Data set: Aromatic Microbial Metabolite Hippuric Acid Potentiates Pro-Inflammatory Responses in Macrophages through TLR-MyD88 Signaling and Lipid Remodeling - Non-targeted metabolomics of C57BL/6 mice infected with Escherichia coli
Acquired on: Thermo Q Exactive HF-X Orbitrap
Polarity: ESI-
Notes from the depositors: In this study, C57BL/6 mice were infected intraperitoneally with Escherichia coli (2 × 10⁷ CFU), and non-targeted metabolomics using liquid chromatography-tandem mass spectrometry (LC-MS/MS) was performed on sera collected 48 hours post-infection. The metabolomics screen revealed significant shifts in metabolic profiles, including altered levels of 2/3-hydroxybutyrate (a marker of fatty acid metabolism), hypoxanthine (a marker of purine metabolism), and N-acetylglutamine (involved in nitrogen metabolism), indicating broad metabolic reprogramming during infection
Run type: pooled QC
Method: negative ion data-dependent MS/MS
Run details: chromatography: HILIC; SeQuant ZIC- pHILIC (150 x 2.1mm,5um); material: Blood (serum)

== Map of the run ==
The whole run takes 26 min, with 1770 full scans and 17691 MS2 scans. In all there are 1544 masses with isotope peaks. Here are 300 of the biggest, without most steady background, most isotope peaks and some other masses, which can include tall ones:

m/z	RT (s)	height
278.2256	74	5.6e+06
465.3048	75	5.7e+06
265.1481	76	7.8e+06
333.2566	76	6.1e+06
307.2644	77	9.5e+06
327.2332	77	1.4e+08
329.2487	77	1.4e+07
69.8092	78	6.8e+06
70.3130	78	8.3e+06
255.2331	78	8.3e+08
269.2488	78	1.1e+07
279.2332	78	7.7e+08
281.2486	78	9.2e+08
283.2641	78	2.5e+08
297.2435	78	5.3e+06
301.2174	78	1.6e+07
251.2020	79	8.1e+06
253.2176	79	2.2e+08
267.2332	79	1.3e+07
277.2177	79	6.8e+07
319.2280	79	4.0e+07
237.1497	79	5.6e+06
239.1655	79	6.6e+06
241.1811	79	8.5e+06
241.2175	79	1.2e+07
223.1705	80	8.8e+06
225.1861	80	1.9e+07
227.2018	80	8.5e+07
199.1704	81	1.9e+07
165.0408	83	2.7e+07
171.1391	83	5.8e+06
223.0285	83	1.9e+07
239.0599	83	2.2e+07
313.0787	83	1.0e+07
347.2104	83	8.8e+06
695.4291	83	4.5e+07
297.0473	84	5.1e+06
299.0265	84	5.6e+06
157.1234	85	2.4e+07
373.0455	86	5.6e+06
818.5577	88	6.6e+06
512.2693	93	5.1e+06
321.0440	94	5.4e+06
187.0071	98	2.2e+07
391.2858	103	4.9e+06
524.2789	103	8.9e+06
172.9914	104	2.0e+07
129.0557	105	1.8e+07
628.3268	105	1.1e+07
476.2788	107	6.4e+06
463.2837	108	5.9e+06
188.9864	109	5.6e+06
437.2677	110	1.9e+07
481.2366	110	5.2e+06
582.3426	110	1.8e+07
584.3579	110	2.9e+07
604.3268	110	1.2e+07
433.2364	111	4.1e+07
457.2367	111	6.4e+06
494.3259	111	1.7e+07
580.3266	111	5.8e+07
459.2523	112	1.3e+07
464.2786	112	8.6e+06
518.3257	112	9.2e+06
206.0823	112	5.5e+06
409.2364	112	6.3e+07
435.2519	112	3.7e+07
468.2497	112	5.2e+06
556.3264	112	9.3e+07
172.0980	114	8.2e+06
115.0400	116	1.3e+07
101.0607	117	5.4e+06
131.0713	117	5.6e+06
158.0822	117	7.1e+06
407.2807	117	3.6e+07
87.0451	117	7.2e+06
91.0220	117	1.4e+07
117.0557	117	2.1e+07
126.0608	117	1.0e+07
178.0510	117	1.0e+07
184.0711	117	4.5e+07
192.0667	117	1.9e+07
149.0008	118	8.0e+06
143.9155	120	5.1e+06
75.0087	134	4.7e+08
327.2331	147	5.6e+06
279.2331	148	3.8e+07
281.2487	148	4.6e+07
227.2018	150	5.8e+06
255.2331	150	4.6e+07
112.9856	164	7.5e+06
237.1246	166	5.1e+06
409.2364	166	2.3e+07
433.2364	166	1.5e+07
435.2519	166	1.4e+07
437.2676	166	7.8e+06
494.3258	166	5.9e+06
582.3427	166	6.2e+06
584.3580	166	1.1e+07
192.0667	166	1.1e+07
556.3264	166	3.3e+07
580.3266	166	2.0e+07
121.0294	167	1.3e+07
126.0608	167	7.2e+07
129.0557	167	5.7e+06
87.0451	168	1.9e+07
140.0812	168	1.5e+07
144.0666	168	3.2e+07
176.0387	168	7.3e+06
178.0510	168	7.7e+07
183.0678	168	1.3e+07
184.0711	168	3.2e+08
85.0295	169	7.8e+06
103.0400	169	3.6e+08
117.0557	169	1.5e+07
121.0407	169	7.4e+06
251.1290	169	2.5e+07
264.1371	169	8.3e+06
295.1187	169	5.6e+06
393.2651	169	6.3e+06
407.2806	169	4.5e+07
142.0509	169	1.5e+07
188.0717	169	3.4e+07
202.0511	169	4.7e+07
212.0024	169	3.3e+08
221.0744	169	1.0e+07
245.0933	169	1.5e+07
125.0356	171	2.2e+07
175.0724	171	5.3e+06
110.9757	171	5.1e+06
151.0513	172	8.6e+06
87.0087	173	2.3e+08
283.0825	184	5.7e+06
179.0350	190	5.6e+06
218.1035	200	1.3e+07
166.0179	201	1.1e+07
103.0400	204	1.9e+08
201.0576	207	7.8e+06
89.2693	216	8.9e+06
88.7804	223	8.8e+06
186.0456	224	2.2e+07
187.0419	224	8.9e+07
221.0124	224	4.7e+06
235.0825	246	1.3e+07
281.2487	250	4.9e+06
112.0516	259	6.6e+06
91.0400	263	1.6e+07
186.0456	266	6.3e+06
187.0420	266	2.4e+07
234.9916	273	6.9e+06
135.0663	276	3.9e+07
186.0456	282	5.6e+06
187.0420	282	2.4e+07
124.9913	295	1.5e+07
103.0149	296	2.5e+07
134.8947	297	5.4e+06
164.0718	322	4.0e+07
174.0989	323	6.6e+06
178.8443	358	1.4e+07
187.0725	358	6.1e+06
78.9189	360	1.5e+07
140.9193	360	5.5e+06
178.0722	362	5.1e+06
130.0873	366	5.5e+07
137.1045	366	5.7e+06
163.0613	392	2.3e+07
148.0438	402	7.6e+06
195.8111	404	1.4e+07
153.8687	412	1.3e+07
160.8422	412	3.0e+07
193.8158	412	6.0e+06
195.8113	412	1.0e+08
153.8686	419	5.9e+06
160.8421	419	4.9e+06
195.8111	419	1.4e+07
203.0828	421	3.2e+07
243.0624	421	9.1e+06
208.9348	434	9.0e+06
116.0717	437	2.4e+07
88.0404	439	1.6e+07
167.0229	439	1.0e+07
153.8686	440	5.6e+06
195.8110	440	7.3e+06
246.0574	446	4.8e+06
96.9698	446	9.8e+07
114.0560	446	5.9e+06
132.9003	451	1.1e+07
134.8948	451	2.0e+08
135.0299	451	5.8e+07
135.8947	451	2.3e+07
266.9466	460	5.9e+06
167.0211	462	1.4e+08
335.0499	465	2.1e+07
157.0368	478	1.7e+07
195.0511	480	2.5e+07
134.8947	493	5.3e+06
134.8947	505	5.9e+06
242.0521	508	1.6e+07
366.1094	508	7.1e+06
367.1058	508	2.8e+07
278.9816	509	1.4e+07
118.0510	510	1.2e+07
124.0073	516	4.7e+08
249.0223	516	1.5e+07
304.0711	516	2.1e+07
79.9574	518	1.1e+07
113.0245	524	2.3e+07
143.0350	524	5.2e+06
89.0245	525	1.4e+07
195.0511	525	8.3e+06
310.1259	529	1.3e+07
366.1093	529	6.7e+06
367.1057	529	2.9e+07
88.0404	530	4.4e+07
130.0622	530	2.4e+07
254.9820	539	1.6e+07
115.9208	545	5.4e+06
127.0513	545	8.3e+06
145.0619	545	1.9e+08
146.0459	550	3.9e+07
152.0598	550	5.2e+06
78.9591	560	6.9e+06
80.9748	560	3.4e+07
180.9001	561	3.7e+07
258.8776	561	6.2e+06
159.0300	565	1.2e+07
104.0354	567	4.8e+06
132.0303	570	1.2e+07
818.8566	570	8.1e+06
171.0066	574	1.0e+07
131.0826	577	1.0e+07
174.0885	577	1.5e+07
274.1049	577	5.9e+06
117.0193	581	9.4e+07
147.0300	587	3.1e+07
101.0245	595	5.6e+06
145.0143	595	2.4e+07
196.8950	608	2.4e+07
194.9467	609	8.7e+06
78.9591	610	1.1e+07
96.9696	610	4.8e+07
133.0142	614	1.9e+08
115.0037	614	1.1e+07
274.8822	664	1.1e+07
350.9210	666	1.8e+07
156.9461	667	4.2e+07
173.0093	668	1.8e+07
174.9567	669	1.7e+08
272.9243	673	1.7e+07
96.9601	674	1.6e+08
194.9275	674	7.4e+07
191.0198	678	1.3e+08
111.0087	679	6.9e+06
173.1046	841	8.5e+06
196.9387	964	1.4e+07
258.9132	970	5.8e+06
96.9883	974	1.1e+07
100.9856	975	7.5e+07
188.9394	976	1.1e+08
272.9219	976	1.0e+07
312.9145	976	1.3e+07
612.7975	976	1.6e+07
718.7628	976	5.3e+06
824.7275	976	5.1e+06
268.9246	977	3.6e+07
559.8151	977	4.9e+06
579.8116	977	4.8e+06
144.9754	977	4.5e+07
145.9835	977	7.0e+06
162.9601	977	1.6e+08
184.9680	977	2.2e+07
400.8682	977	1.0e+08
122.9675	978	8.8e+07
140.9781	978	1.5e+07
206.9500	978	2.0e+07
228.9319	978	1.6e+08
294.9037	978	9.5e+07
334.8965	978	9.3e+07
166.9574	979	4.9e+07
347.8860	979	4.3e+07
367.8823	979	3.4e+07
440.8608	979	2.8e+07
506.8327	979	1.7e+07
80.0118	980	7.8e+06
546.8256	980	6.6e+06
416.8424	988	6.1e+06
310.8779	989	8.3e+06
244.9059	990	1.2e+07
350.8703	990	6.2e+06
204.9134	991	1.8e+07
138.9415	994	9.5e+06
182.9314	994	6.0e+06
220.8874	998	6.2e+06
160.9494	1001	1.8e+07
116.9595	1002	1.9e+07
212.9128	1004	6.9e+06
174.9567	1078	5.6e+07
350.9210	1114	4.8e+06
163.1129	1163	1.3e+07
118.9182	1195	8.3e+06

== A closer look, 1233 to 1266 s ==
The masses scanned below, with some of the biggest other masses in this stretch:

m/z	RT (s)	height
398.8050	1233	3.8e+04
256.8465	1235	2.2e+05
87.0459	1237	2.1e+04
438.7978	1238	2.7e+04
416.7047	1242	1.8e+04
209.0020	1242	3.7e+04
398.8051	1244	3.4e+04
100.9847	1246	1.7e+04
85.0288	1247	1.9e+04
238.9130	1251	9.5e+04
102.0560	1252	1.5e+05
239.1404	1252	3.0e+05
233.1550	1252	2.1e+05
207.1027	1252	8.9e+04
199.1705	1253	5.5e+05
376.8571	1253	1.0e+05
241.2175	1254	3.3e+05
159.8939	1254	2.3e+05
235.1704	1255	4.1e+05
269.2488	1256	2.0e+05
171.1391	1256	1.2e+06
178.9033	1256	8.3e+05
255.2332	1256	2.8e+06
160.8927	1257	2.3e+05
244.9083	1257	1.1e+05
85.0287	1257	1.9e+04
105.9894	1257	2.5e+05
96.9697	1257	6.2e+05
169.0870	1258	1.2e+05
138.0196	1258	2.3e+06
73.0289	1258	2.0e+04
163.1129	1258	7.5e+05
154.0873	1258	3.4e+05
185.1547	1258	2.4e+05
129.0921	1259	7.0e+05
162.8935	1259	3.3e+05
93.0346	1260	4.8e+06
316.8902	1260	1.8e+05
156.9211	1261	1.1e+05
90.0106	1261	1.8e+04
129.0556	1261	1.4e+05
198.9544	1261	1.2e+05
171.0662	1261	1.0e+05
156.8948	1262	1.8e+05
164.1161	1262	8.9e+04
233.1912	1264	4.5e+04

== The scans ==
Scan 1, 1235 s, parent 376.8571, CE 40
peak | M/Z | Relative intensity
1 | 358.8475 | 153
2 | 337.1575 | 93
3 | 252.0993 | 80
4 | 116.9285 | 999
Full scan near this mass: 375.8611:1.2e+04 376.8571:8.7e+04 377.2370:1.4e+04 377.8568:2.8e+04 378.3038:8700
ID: Reads as inorganic or metal-containing ion. Estimated probability 0.65.

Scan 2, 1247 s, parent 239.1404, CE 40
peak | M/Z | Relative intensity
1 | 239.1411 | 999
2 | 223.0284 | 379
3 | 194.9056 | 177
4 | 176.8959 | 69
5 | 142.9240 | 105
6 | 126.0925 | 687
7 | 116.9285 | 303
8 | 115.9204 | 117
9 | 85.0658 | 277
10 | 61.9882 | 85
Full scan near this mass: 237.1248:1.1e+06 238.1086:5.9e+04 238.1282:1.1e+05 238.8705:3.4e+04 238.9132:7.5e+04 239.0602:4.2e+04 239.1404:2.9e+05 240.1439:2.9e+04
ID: Not annotated.

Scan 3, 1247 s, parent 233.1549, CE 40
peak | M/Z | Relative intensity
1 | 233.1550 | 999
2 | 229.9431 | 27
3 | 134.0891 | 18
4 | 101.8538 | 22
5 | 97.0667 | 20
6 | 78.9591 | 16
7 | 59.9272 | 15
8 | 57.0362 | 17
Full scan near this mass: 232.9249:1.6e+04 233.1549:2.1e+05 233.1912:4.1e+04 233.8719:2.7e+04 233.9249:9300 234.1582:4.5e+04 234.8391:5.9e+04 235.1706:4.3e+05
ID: Best ion formula, uncertain: C15H21O2-.

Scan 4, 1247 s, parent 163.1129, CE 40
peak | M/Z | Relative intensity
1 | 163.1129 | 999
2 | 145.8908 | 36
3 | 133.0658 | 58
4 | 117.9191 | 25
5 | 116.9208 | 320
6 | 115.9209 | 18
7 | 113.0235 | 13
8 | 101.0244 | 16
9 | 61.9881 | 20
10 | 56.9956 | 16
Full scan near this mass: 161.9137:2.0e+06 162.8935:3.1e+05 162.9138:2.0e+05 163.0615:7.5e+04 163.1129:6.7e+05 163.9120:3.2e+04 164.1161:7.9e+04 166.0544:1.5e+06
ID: C11H15O-; most likely C11H16O as [M-H]-. No structure assigned. The spectrum may be mixed.

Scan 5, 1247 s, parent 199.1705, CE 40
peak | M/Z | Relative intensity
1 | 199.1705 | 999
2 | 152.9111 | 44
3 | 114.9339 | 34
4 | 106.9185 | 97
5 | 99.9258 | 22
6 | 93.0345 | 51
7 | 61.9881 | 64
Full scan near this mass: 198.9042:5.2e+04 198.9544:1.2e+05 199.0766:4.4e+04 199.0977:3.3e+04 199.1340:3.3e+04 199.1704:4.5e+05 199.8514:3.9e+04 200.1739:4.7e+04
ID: Best ion formula, uncertain: C12H23O2-.

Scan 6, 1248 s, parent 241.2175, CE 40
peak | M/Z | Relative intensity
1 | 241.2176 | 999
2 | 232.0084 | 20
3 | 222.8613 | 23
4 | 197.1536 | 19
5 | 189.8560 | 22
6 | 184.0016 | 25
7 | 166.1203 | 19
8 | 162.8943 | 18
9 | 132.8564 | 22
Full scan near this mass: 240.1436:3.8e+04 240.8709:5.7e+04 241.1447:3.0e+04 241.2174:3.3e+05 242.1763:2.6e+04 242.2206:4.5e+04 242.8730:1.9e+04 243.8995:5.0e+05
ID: Best ion formula, uncertain: C15H29O2-. A better scan would help confirm this.

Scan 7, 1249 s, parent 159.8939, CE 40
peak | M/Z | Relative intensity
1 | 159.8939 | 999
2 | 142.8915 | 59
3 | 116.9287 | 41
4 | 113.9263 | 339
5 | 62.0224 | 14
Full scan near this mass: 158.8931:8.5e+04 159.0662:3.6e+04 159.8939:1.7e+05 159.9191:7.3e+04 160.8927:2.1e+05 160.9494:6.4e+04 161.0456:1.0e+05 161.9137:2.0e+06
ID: Reads as inorganic or metal-containing ion. Estimated probability 0.80.

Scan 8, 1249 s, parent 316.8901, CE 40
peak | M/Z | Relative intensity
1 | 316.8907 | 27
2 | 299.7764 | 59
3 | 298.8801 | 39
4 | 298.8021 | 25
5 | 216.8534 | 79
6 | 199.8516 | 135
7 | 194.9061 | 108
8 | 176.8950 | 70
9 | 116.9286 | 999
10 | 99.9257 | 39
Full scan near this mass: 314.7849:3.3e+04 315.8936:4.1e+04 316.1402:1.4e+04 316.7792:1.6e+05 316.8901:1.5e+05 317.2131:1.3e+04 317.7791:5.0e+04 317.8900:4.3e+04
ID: Reads as inorganic or metal-containing ion. Estimated probability 0.80. The spectrum may be mixed.

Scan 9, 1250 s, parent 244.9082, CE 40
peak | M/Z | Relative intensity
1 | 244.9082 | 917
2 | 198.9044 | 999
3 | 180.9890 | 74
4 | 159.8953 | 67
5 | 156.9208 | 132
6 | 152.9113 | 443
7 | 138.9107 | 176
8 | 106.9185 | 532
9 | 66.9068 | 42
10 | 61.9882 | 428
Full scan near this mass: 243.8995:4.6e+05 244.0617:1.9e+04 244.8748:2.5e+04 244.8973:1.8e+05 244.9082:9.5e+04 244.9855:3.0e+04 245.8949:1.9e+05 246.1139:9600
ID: Reads as inorganic or metal-containing ion. Estimated probability 0.80. The spectrum may be mixed.

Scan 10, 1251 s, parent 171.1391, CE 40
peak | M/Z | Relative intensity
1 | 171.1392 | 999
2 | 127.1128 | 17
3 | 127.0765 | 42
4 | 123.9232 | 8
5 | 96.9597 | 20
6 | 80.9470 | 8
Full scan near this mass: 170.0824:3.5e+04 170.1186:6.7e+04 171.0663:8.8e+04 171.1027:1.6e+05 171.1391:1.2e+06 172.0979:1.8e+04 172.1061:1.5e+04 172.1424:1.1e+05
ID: C10H19O2-; most likely C10H20O2 as [M-H]-. No structure assigned. Estimated probability 0.79.
Peaks: 127.0765: C7H11O2- loss of C3H8 | 127.1128: C8H15O- loss of C2H4O | 171.1392: precursor
Ranked candidates for C10H20O2 [M-H]-: 4-methyl-2-(propan-2-yl)hexanoic acid, CCC(C)CC(C(=O)O)C(C)C: 15% | 2,5,5-trimethyl-2-propyl-1,3-dioxane, CCCC1(C)OCC(C)(C)CO1: 4% | 3,3,5,5-tetramethylhexanoic acid, CC(C)(C)CC(C)(C)CC(=O)O: 3% | other: 78%

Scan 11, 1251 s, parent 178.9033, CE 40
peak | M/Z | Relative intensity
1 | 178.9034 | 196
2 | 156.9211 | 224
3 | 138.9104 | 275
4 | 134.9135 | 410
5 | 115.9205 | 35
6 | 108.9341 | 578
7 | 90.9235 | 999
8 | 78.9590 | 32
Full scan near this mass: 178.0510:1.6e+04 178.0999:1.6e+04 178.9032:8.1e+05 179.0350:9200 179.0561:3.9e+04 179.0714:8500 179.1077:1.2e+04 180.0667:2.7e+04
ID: Reads as inorganic or metal-containing ion. Estimated probability 0.80.

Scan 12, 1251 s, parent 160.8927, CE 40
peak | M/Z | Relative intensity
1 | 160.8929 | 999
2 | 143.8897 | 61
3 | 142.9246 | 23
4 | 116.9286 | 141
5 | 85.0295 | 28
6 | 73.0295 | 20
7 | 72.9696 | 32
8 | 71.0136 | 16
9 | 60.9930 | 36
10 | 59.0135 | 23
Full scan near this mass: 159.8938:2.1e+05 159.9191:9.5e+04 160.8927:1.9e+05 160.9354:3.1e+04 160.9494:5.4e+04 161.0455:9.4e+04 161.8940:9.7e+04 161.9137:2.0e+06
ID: Reads as inorganic or metal-containing ion. A better scan would help confirm this. Estimated probability 0.78. The spectrum may be mixed.

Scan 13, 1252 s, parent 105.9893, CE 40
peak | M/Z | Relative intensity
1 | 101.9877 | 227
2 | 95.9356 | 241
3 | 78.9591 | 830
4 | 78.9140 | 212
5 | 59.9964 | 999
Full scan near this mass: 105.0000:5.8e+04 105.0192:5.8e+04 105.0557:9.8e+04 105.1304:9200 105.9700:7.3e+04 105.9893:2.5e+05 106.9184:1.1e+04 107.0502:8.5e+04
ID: Reads as inorganic or metal-containing ion. Estimated probability 0.65.

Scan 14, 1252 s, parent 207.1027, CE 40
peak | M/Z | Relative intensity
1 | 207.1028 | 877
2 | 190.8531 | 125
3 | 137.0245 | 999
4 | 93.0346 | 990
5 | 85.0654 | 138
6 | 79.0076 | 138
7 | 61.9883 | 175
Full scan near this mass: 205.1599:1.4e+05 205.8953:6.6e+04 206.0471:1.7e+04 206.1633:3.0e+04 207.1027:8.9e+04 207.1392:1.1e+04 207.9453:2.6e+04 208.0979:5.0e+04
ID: Ion formula C12H15O3-; adduct and structure open. Estimated probability 1.00. Class: Benzene and substituted derivatives.
Peaks: 85.0654: C5H9O- | 93.0346: C6H5O- | 137.0245: C7H5O3- loss of C5H10 | 207.1028: precursor

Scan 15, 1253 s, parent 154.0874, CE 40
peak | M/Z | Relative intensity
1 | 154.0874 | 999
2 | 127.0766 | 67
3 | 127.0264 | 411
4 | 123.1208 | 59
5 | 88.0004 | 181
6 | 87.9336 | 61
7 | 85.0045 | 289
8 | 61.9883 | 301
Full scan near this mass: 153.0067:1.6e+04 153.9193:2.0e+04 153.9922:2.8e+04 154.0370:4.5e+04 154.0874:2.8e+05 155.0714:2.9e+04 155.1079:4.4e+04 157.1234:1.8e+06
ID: Best ion formula, uncertain: C8H12NO2-. Some main peaks are unassigned, so the spectrum may be mixed.

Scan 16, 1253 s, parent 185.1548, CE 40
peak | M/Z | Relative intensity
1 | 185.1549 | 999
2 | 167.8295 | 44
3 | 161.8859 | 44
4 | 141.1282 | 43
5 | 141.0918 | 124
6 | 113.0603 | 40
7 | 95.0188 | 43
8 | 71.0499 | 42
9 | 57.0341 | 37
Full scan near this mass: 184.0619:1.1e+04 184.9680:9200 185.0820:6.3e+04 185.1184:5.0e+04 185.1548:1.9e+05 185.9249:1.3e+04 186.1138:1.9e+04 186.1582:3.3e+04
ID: Ion formula C11H21O2-; adduct and structure open. Estimated probability 0.95.
Peaks: 57.0341: C3H5O- | 71.0499: C4H7O- | 113.0603: C6H9O2- loss of C5H12 | 141.0918: C8H13O2- loss of C3H8 | 141.1282: C9H17O- loss of C2H4O | 185.1549: precursor
Ranked candidates for C11H22O2 [M-H]-: 2,4-dimethylnonanoic acid, CCCCCC(C)CC(C)C(=O)O: 13% | 2-butyl-4-methylhexanoic acid, CCCCC(CC(C)CC)C(=O)O: 11% | 2,5-diethylheptanoic acid, CCC(CC)CCC(CC)C(=O)O: 7% | CCC(CCCC(C)C)CC(=O)O (in silico): 5% | other: 64%

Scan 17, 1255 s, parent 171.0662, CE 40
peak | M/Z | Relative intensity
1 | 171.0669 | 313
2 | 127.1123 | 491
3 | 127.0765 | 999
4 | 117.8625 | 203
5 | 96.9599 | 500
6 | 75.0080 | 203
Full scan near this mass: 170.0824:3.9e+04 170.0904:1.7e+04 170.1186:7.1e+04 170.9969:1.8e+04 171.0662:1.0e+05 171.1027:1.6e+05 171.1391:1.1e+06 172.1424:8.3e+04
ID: Ion formula C8H11O4-; adduct and structure open. Estimated probability 0.93.
Peaks: 75.0080: C2H3O3- loss of C6H8O | 127.0765: C7H11O2- loss of CO2 | 171.0669: precursor

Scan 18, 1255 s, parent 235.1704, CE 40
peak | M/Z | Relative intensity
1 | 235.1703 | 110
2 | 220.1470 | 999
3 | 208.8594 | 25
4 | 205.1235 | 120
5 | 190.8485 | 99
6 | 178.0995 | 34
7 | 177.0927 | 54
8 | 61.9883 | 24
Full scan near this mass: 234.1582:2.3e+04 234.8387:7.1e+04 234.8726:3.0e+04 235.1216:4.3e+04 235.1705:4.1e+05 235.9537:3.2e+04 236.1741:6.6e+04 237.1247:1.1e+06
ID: C15H23O2-; most likely C15H24O2 as [M-H]-. No structure assigned. Estimated probability 1.00. Class: Phenols.
Peaks: 177.0927: C11H13O2- loss of C4H10 | 205.1235: C13H17O2- loss of C2H6 | 220.1470: C14H20O2-• | 235.1703: precursor
Ranked candidates for C15H24O2 [M-H]-: 2,6-di-tert-butyl-4-methoxyphenol, COc1cc(C(C)(C)C)c(O)c(C(C)(C)C)c1: 31% | 2,5-Di-tert-butyl-4-methoxyphenol, COc1cc(C(C)(C)C)c(O)cc1C(C)(C)C: 16% | other: 53%

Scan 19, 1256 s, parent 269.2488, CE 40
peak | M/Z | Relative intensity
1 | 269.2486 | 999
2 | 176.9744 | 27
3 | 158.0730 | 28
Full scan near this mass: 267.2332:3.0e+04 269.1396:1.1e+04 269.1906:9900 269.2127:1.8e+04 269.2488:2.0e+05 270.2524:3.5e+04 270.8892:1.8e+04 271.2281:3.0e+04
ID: Best ion formula, uncertain: C17H33O2-. A better scan would help confirm this.

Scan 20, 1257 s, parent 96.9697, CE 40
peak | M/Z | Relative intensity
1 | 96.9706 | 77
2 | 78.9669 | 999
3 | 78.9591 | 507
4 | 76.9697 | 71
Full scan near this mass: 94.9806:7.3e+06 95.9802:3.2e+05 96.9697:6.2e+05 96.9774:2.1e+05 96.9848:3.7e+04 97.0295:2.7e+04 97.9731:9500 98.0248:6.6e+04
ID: Reads as inorganic or metal-containing ion. Estimated probability 0.80.

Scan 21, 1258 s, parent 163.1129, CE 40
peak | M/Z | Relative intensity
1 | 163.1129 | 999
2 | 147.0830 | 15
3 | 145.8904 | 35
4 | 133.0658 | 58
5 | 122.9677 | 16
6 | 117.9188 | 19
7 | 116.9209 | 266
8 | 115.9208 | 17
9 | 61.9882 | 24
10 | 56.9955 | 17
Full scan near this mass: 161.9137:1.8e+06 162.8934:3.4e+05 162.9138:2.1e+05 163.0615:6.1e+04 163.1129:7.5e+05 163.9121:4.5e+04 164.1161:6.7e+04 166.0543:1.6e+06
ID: C11H15O-; most likely C11H16O as [M-H]-. No structure assigned.

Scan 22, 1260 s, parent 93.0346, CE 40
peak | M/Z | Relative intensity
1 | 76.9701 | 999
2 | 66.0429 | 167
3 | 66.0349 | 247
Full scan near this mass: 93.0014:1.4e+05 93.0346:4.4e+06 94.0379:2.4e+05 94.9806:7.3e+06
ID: Best ion formula, uncertain: C6H5O-. Some main peaks are unassigned, so the spectrum may be mixed.

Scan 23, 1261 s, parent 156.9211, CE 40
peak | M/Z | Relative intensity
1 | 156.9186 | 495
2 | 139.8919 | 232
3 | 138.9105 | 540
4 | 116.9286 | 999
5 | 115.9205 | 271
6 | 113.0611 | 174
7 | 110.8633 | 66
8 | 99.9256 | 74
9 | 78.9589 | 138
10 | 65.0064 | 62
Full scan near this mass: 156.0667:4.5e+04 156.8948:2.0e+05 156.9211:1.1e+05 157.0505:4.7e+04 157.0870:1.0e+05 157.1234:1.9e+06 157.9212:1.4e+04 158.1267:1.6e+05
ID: Reads as inorganic or metal-containing ion. Estimated probability 0.80. The spectrum may be mixed.

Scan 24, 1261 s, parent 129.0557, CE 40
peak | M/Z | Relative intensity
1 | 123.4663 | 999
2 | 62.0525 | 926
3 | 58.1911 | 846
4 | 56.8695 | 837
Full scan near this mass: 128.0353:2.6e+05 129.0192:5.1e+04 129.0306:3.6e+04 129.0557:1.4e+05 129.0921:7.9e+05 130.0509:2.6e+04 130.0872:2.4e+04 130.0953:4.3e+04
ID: Ion formula C6H9O3-; adduct and structure open. A better scan would help confirm this. The spectrum may be mixed.

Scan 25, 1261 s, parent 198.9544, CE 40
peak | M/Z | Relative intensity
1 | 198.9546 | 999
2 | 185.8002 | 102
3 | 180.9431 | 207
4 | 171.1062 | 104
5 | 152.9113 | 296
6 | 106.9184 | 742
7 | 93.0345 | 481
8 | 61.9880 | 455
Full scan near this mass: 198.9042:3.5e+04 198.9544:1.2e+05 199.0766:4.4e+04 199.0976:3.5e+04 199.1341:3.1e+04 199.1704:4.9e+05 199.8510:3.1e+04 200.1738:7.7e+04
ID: Losses from the precursor: C2H6O to 152.9113. The spectrum may be mixed.

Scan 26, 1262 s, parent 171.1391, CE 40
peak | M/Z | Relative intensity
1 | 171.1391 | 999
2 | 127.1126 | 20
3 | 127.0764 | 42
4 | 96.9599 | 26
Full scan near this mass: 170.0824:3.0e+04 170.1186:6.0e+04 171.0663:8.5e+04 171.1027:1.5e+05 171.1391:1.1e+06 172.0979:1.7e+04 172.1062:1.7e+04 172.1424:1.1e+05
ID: C10H19O2-; most likely C10H20O2 as [M-H]-. No structure assigned. Estimated probability 0.98.
Peaks: 127.0764: C7H11O2- loss of C3H8 | 127.1126: C8H15O- loss of C2H4O | 171.1391: precursor

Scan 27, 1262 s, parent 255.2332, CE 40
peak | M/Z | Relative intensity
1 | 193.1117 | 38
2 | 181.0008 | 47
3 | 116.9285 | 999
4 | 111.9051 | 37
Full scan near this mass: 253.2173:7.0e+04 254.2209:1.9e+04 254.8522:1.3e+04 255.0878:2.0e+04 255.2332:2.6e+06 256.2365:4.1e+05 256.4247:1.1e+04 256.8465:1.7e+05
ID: Best ion formula, uncertain: C16H31O2-. Some main peaks are unassigned, so the spectrum may be mixed.

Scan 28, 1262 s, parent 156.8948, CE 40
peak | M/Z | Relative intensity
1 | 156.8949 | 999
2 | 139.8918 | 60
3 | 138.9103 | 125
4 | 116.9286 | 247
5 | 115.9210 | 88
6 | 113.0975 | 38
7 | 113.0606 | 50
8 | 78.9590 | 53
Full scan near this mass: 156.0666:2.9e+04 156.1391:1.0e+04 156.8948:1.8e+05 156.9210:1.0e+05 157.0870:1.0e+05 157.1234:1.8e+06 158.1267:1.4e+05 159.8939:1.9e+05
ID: Reads as inorganic or metal-containing ion. Estimated probability 0.80. The spectrum may be mixed.

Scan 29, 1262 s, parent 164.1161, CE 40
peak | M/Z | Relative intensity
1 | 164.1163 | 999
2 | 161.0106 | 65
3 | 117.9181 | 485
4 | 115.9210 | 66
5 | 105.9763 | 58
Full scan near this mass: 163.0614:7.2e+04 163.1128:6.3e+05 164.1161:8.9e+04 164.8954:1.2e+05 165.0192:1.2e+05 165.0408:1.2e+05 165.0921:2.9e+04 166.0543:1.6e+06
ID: Best ion formula, uncertain: C11H15O-. What was isolated is the M+1 isotope of that ion.

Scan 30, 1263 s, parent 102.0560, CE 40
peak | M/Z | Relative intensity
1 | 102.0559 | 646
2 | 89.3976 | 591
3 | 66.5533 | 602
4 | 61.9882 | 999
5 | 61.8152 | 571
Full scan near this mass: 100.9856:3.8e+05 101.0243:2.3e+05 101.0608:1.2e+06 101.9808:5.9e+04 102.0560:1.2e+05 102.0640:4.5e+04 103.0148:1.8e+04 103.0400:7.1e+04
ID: Ion formula C4H8NO2-; adduct and structure open. A better scan would help confirm this. Some main peaks are unassigned, so the spectrum may be mixed. The spectrum may be mixed.

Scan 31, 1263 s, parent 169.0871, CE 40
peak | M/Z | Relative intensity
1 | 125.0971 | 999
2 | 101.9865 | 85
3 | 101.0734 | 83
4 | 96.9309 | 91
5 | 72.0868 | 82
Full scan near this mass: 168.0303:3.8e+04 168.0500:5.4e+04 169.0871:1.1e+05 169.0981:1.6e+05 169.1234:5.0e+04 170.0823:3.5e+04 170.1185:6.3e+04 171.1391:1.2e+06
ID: C9H13O3-; most likely C9H14O3 as [M-H]-. No structure assigned. Estimated probability 0.92.
Peaks: 125.0971: C8H13O- loss of CO2

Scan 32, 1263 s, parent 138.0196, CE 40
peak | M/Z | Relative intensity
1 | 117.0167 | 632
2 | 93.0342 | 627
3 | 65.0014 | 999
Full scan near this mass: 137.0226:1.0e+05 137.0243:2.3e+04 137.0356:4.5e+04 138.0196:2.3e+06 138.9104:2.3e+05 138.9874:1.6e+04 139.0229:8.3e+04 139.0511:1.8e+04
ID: Best ion formula, uncertain: C6H4NO3-. A better scan would help confirm this.

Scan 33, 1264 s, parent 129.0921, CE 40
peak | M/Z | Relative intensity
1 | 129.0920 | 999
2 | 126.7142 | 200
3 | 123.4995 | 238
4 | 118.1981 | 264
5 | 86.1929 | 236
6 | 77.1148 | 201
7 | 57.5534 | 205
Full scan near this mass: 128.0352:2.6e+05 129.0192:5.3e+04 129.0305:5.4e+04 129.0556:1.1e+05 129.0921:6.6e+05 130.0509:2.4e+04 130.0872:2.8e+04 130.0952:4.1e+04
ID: Ion formula C7H13O2-; adduct and structure open. A better scan would help confirm this. Some main peaks are unassigned, so the spectrum may be mixed.

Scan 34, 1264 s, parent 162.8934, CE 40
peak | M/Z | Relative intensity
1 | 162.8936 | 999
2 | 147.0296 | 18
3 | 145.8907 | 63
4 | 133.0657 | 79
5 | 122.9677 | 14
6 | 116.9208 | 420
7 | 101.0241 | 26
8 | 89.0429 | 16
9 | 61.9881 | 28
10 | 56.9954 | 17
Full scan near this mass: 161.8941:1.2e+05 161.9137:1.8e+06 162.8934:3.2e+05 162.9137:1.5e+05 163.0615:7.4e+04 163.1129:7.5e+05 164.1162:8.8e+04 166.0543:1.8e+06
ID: Not annotated. The spectrum may be mixed.

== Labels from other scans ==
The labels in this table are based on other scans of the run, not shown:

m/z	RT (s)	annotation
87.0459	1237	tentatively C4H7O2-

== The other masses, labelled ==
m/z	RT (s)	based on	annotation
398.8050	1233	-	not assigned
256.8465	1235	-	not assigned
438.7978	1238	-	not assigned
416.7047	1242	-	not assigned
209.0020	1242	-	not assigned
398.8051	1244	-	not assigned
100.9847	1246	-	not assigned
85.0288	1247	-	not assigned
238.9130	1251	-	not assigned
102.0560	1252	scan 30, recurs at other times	probably C4H8NO2- (the spectrum may be mixed) (perhaps background, or a peak's tail)
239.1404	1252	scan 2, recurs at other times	not assigned (perhaps background, or a peak's tail)
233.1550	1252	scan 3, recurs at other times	tentatively C15H21O2- (perhaps background, or a peak's tail)
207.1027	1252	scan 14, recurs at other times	C12H15O3- (perhaps background, or a peak's tail)
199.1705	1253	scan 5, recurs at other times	tentatively C12H23O2- (perhaps background, or a peak's tail)
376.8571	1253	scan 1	probably an inorganic or metal-containing ion
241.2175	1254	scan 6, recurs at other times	tentatively C15H29O2- (perhaps background, or a peak's tail)
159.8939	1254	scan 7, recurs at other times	probably an inorganic or metal-containing ion (perhaps background, or a peak's tail)
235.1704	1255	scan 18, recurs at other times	probably C15H24O2 [M-H]- (perhaps background, or a peak's tail)
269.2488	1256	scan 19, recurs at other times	tentatively C17H33O2- (perhaps background, or a peak's tail)
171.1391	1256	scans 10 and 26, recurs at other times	probably C10H20O2 [M-H]- (perhaps background, or a peak's tail)
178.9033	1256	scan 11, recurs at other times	probably an inorganic or metal-containing ion (perhaps background, or a peak's tail)
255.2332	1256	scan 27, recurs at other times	tentatively C16H31O2- (the spectrum may be mixed) (perhaps background, or a peak's tail)
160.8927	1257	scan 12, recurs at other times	probably an inorganic or metal-containing ion (perhaps background, or a peak's tail)
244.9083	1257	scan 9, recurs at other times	probably an inorganic or metal-containing ion (perhaps background, or a peak's tail)
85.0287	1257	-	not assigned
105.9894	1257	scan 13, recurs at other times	probably an inorganic or metal-containing ion (perhaps background, or a peak's tail)
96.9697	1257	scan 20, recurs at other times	probably an inorganic or metal-containing ion (perhaps background, or a peak's tail)
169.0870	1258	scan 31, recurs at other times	probably C9H14O3 [M-H]- (perhaps background, or a peak's tail)
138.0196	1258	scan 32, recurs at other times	tentatively C6H4NO3- (perhaps background, or a peak's tail)
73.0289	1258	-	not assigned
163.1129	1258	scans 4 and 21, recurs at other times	probably C11H16O [M-H]- (the spectrum may be mixed) (perhaps background, or a peak's tail)
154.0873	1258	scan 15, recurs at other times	tentatively C8H12NO2- (the spectrum may be mixed) (perhaps background, or a peak's tail)
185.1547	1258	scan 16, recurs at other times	C11H21O2- (perhaps background, or a peak's tail)
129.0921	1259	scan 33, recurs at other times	probably C7H13O2- (the spectrum may be mixed) (perhaps background, or a peak's tail)
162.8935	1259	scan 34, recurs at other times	not assigned (perhaps background, or a peak's tail)
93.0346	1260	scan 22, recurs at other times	tentatively C6H5O- (the spectrum may be mixed) (perhaps background, or a peak's tail)
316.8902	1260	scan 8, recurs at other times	probably an inorganic or metal-containing ion (perhaps background, or a peak's tail)
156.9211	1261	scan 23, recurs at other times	probably an inorganic or metal-containing ion (perhaps background, or a peak's tail)
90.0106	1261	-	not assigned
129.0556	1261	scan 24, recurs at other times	probably C6H9O3- (the spectrum may be mixed) (perhaps background, or a peak's tail)
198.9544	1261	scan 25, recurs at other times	not assigned (perhaps background, or a peak's tail)
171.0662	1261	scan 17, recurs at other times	C8H11O4- (perhaps background, or a peak's tail)
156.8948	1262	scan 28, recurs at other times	probably an inorganic or metal-containing ion (perhaps background, or a peak's tail)
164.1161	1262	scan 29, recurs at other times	perhaps an isotope peak of C11H15O- (perhaps background, or a peak's tail)
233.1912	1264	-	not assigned